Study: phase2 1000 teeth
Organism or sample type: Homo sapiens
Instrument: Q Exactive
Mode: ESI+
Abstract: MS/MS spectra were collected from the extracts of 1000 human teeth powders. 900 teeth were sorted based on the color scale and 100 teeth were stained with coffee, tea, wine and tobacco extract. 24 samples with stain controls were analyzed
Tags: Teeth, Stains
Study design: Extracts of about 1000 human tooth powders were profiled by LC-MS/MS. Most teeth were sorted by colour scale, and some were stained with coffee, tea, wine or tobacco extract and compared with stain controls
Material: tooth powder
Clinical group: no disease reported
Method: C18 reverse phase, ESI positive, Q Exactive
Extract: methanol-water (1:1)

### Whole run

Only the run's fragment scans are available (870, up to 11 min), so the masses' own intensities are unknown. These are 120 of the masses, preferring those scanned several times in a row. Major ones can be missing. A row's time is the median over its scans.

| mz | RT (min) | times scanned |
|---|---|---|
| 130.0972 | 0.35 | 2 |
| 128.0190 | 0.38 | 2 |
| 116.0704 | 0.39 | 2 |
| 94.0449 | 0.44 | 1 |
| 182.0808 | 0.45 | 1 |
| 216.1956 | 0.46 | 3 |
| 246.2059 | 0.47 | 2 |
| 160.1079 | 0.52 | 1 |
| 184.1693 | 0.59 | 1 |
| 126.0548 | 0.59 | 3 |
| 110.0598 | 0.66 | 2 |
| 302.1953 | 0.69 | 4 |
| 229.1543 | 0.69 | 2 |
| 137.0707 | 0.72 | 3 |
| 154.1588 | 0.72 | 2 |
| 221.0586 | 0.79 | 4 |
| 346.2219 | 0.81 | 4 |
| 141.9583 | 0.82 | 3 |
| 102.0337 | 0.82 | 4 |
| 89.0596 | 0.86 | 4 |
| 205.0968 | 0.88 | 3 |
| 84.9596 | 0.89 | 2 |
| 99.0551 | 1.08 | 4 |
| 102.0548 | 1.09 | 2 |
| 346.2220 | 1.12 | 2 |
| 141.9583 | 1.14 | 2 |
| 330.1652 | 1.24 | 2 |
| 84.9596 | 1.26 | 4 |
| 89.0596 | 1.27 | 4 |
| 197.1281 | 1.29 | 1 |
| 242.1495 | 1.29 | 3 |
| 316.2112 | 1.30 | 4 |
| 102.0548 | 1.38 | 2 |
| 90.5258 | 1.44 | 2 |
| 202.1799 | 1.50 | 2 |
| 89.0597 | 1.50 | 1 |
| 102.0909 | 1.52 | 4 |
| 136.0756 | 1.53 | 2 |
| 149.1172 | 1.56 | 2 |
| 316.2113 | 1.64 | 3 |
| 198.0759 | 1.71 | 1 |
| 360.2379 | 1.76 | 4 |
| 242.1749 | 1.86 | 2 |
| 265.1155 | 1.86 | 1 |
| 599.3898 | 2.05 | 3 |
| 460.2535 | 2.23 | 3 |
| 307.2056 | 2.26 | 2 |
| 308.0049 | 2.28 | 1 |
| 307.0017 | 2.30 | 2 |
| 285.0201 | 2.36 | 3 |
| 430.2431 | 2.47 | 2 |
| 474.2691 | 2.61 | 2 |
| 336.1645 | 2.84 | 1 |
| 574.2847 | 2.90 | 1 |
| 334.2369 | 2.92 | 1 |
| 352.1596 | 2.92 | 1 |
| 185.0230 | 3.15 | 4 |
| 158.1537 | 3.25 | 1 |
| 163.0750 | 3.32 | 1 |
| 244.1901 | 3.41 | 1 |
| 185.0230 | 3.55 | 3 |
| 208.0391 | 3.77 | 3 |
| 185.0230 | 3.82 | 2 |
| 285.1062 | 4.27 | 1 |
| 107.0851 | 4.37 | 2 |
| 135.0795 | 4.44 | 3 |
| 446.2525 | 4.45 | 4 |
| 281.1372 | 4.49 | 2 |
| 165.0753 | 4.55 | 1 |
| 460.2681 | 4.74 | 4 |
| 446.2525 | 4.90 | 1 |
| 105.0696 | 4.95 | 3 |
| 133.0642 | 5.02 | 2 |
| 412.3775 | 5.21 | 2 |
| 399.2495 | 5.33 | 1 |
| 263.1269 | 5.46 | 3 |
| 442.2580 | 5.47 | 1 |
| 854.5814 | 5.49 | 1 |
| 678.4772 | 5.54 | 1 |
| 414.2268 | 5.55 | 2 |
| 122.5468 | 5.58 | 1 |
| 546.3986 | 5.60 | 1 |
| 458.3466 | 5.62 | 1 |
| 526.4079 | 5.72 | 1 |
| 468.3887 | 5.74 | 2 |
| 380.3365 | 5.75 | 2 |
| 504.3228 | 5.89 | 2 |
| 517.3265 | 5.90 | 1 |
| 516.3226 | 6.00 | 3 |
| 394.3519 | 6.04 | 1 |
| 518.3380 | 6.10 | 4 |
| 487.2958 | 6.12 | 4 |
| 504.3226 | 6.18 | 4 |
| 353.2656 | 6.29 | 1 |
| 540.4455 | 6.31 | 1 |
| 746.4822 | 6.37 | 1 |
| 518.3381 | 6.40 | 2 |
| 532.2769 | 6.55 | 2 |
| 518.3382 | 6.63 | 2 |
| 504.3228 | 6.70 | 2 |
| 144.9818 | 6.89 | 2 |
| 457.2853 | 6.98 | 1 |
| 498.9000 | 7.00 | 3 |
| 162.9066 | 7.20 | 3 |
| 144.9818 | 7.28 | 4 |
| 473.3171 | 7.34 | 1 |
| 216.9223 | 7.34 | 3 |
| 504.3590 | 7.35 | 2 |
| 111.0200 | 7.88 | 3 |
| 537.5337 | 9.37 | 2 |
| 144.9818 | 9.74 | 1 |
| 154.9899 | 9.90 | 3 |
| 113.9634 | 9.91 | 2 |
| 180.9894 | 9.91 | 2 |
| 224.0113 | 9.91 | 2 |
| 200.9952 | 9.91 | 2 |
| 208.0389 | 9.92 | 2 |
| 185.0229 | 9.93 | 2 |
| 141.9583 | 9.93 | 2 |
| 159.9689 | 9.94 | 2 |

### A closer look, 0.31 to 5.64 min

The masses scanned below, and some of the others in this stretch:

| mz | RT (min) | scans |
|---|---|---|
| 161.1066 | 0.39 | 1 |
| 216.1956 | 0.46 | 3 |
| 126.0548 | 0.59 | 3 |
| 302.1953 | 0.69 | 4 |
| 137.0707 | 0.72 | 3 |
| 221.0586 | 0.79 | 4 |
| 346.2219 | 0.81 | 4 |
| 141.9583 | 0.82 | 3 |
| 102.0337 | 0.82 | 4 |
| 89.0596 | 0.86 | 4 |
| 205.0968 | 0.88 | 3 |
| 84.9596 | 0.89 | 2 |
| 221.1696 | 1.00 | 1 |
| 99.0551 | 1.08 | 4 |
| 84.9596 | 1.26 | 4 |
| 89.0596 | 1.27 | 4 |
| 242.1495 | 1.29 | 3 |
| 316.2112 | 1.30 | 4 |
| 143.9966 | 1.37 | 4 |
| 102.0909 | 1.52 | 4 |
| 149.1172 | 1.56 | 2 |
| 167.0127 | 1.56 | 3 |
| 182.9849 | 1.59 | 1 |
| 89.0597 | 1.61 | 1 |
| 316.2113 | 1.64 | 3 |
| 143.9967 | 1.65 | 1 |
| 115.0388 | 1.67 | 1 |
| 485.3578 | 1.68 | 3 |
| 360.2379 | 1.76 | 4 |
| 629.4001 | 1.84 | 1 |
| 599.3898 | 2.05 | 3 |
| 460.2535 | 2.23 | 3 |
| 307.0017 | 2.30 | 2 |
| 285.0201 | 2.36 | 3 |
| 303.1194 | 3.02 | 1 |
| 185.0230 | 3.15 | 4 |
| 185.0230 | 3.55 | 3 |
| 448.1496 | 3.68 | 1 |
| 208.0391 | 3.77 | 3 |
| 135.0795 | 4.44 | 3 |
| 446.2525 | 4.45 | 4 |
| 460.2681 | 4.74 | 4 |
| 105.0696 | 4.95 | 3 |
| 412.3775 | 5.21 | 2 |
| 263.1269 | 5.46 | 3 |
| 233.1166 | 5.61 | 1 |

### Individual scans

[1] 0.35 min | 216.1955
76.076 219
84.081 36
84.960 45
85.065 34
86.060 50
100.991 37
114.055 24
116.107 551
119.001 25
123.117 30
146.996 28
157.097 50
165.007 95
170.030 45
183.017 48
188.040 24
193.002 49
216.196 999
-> C12H26NO2+; most likely C12H25NO2 as [M+H]+. No structure assigned. A better scan would help confirm this. Estimated probability 0.93.
Peak formulas, by exact mass: 216.196: C12H26NO2+ precursor; 123.117: C9H15+; 116.107: C6H14NO+; 86.060: C4H8NO+; 85.065: C5H9O+; 84.081: C5H10N+; 76.076: C3H10NO+

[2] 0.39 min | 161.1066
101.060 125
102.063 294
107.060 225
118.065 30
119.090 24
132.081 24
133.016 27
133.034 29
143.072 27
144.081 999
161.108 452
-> Likely Anatabine, C1=CCC(c2cccnc2)NC1 (C10H12N2, [M+H]+). Estimated probability 0.77.
Structure candidates for C10H12N2 [M+H]+, most likely first: Anatabine, C1=CCC(c2cccnc2)NC1: 77%; something else: 23%
Peak formulas, by exact mass: 161.108: C10H13N2+ precursor; 144.081: C10H10N+ loss of NH3; 107.060: C6H7N2+ loss of C4H6

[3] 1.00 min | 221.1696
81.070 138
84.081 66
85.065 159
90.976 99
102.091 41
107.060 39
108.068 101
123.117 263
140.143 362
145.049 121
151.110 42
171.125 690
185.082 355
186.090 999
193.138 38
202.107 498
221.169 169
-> Unknown.

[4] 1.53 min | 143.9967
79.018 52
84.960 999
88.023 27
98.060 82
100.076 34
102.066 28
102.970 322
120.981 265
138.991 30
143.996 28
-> Likely calcium adduct ion: CaC3H6NO3+. Estimated probability 0.58.

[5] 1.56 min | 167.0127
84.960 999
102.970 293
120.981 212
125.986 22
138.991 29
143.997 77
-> Reads as inorganic or metal-containing ion. Estimated probability 0.80.

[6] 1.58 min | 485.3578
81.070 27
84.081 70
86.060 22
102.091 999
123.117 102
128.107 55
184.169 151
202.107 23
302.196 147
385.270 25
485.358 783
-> Likely CC1(C)CC(OC(=O)CCC(=O)OC2CC(C)(C)N(CCO)C(C)(C)C2)CC(C)(C)N1CCO (C26H48N2O6, [M+H]+). Estimated probability 0.72. Likely class: Piperidines.
Structure candidates for C26H48N2O6 [M+H]+, most likely first: CC1(C)CC(OC(=O)CCC(=O)OC2CC(C)(C)N(CCO)C(C)(C)C2)CC(C)(C)N1CCO: 72%; CCON1C(C)(C)CC(OC(=O)CCC(=O)OC2CC(C)(C)N(OCC)C(C)(C)C2)CC1(C)C: 4%; something else: 24%
Peak formulas, by exact mass: 485.358: C26H49N2O6+ precursor; 302.196: C15H28NO5+ (piece *OC(=O)CCC(=O)OC1CC(C)(C)N(CCO)C(C)(C)C1); 184.169: C11H22NO+ (piece *C1CC(C)(C)N(CCO)C(C)(C)C1); 128.107: C7H14NO+; 123.117: C9H15+; 102.091: C5H12NO+; 84.081: C5H10N+ tetrahydropyridinium (piperidine type)

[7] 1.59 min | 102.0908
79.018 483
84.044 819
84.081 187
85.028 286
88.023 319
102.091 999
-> Ion formula C5H12NO+; adduct and structure open. Possibly formed in the source.

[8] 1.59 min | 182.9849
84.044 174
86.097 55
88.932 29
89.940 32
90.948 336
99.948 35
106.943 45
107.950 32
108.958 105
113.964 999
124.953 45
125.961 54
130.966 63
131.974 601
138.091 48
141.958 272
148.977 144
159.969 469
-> Likely iron adduct ion: FeC5H7N2O2+. Estimated probability 0.91.

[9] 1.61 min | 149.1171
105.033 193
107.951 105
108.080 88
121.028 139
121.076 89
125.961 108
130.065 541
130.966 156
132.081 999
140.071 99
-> Ion formula C7H17O3+; adduct and structure open. A better scan would help confirm this.

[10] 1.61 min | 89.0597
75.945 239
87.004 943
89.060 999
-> Tentative composition C4H9O2+. A better scan would help confirm this.

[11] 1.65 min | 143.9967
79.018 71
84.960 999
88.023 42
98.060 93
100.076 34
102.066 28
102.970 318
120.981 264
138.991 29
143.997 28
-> Likely calcium adduct ion: CaC3H6NO3+. Estimated probability 0.58.

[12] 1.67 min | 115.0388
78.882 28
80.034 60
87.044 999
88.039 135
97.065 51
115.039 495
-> C5H7O3+; most likely C5H6O3 as [M+H]+. No structure assigned. Estimated probability 0.82.
Structure candidates for C5H6O3 [M+H]+, most likely first: CC1=C(O)C(=O)CO1: 10%; something else: 90%
Peak formulas, by exact mass: 115.039: C5H7O3+ precursor; 87.044: C4H7O2+ loss of CO

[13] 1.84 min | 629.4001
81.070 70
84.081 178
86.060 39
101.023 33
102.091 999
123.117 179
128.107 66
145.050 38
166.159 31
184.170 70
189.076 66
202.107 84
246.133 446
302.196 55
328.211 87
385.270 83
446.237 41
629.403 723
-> Tentative composition C32H57N2O10+. Estimated probability 0.60.
Structure candidates for C32H56N2O10 [M+H]+, most likely first: CC1(C)CC(OC(=O)CCC(=O)OCCOC(=O)CCC(=O)OC2CC(C)(C)N(CCO)C(C)(C)C2)CC(C)(C)N1CCO (in silico): 14%; something else: 86%
Peak formulas, by exact mass: 629.403: C32H57N2O10+ precursor; 446.237: C21H36NO9+; 385.270: C20H37N2O5+; 328.211: C17H30NO5+; 302.196: C15H28NO5+; 246.133: C11H20NO5+; 202.107: C9H16NO4+; 189.076: C8H13O5+; 184.170: C11H22NO+; 128.107: C7H14NO+; 123.117: C9H15+; 102.091: C5H12NO+; 84.081: C5H10N+; 81.070: C6H9+

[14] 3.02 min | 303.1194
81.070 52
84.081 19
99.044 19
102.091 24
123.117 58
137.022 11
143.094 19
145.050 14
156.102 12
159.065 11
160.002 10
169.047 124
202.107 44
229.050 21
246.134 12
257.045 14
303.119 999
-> Fragments with one fitting formula: 159.065 C7H11O4+, 156.102 C8H14NO2+, 145.050 C6H9O4+, 123.117 C9H15+, 102.091 C5H12NO+, 99.044 C5H7O2+, 84.081 C5H10N+, 81.070 C6H9+. Often a marker: 84.081 (lysine or pipecolate immonium); isomers are possible.

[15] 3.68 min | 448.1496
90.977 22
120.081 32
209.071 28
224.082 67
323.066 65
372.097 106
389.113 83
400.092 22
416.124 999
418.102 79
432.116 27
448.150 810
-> Neutral losses: CH4O to 416.124. Tentative formulas, best first: C24H22N3O6+ 0.76. Top candidate: [M+H]+ of C24H21N3O6. Under C24H22N3O6+: fragments: 418.102 C22H16N3O6+, 416.124 C23H18N3O5+, 389.113 C22H17N2O5+, 372.097 C21H14N3O4+, 323.066 C17H11N2O5+, 224.082 C13H10N3O+.

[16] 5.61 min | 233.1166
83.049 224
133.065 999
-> C14H17O3+; most likely C14H16O3 as [M+H]+. No structure assigned. Estimated probability 0.88.
Peak formulas, by exact mass: 133.065: C9H9O+; 83.049: C5H7O+

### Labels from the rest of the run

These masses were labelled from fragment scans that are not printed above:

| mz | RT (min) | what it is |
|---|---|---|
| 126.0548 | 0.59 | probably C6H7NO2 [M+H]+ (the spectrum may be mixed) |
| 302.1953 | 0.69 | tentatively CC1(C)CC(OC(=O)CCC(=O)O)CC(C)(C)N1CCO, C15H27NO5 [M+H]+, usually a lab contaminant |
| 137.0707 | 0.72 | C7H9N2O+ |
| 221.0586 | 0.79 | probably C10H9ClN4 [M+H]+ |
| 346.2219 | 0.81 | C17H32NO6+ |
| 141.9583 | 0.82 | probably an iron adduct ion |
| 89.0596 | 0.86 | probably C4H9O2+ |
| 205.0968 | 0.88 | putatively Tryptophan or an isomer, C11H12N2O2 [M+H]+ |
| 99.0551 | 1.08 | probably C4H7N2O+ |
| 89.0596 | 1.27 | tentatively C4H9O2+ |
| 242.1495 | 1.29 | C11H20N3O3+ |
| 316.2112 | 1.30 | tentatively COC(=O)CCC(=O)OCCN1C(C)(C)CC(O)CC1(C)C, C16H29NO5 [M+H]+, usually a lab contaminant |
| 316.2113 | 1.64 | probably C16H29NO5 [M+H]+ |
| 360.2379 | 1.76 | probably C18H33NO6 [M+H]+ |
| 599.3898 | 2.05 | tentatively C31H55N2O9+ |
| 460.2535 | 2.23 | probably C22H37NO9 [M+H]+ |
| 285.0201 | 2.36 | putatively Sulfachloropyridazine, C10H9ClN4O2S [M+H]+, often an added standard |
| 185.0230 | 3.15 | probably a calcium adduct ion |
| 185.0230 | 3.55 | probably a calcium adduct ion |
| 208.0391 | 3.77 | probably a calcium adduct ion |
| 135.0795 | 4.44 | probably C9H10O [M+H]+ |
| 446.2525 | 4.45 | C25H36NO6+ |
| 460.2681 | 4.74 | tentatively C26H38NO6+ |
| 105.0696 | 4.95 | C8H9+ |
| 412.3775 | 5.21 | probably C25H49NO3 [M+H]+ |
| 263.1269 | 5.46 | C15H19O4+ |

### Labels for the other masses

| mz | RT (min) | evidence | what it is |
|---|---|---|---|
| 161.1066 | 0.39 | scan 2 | likely Anatabine, C10H12N2 [M+H]+ |
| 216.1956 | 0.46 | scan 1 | probably C12H25NO2 [M+H]+ |
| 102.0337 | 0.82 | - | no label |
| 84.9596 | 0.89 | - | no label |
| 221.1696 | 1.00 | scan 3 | no label |
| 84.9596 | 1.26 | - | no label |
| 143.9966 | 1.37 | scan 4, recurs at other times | probably a calcium adduct ion (perhaps background, or a peak's tail) |
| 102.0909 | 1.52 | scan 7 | probably C5H12NO+ |
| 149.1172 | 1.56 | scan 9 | probably C7H17O3+ |
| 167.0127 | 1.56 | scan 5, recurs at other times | probably an inorganic or metal-containing ion (perhaps background, or a peak's tail) |
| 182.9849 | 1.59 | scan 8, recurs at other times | probably an iron adduct ion (perhaps background, or a peak's tail) |
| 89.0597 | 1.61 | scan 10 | tentatively C4H9O2+ |
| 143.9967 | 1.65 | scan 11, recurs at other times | probably a calcium adduct ion (perhaps background, or a peak's tail) |
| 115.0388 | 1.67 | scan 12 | probably C5H6O3 [M+H]+ |
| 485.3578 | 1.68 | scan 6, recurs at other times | likely CC1(C)CC(OC(=O)CCC(=O)OC2CC(C)(C)N(CCO)C(C)(C)C2)CC(C)(C)N1CCO, C26H48N2O6 [M+H]+, usually a lab contaminant (perhaps background, or a peak's tail) |
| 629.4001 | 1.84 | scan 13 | tentatively C32H57N2O10+ |
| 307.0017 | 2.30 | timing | probably [M+Na]+ of the molecule that gives 285.0201 (putatively Sulfachloropyridazine), often an added standard |
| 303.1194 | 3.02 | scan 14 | no label |
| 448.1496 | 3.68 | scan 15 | no label |
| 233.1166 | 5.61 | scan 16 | probably C14H16O3 [M+H]+ |

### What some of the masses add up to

- At 2.36 min, 2 masses probably come from one molecule, putatively Sulfachloropyridazine (C10H9ClN4O2S), often an added standard: 285.0201 [M+H]+ and 307.0017 [M+Na]+.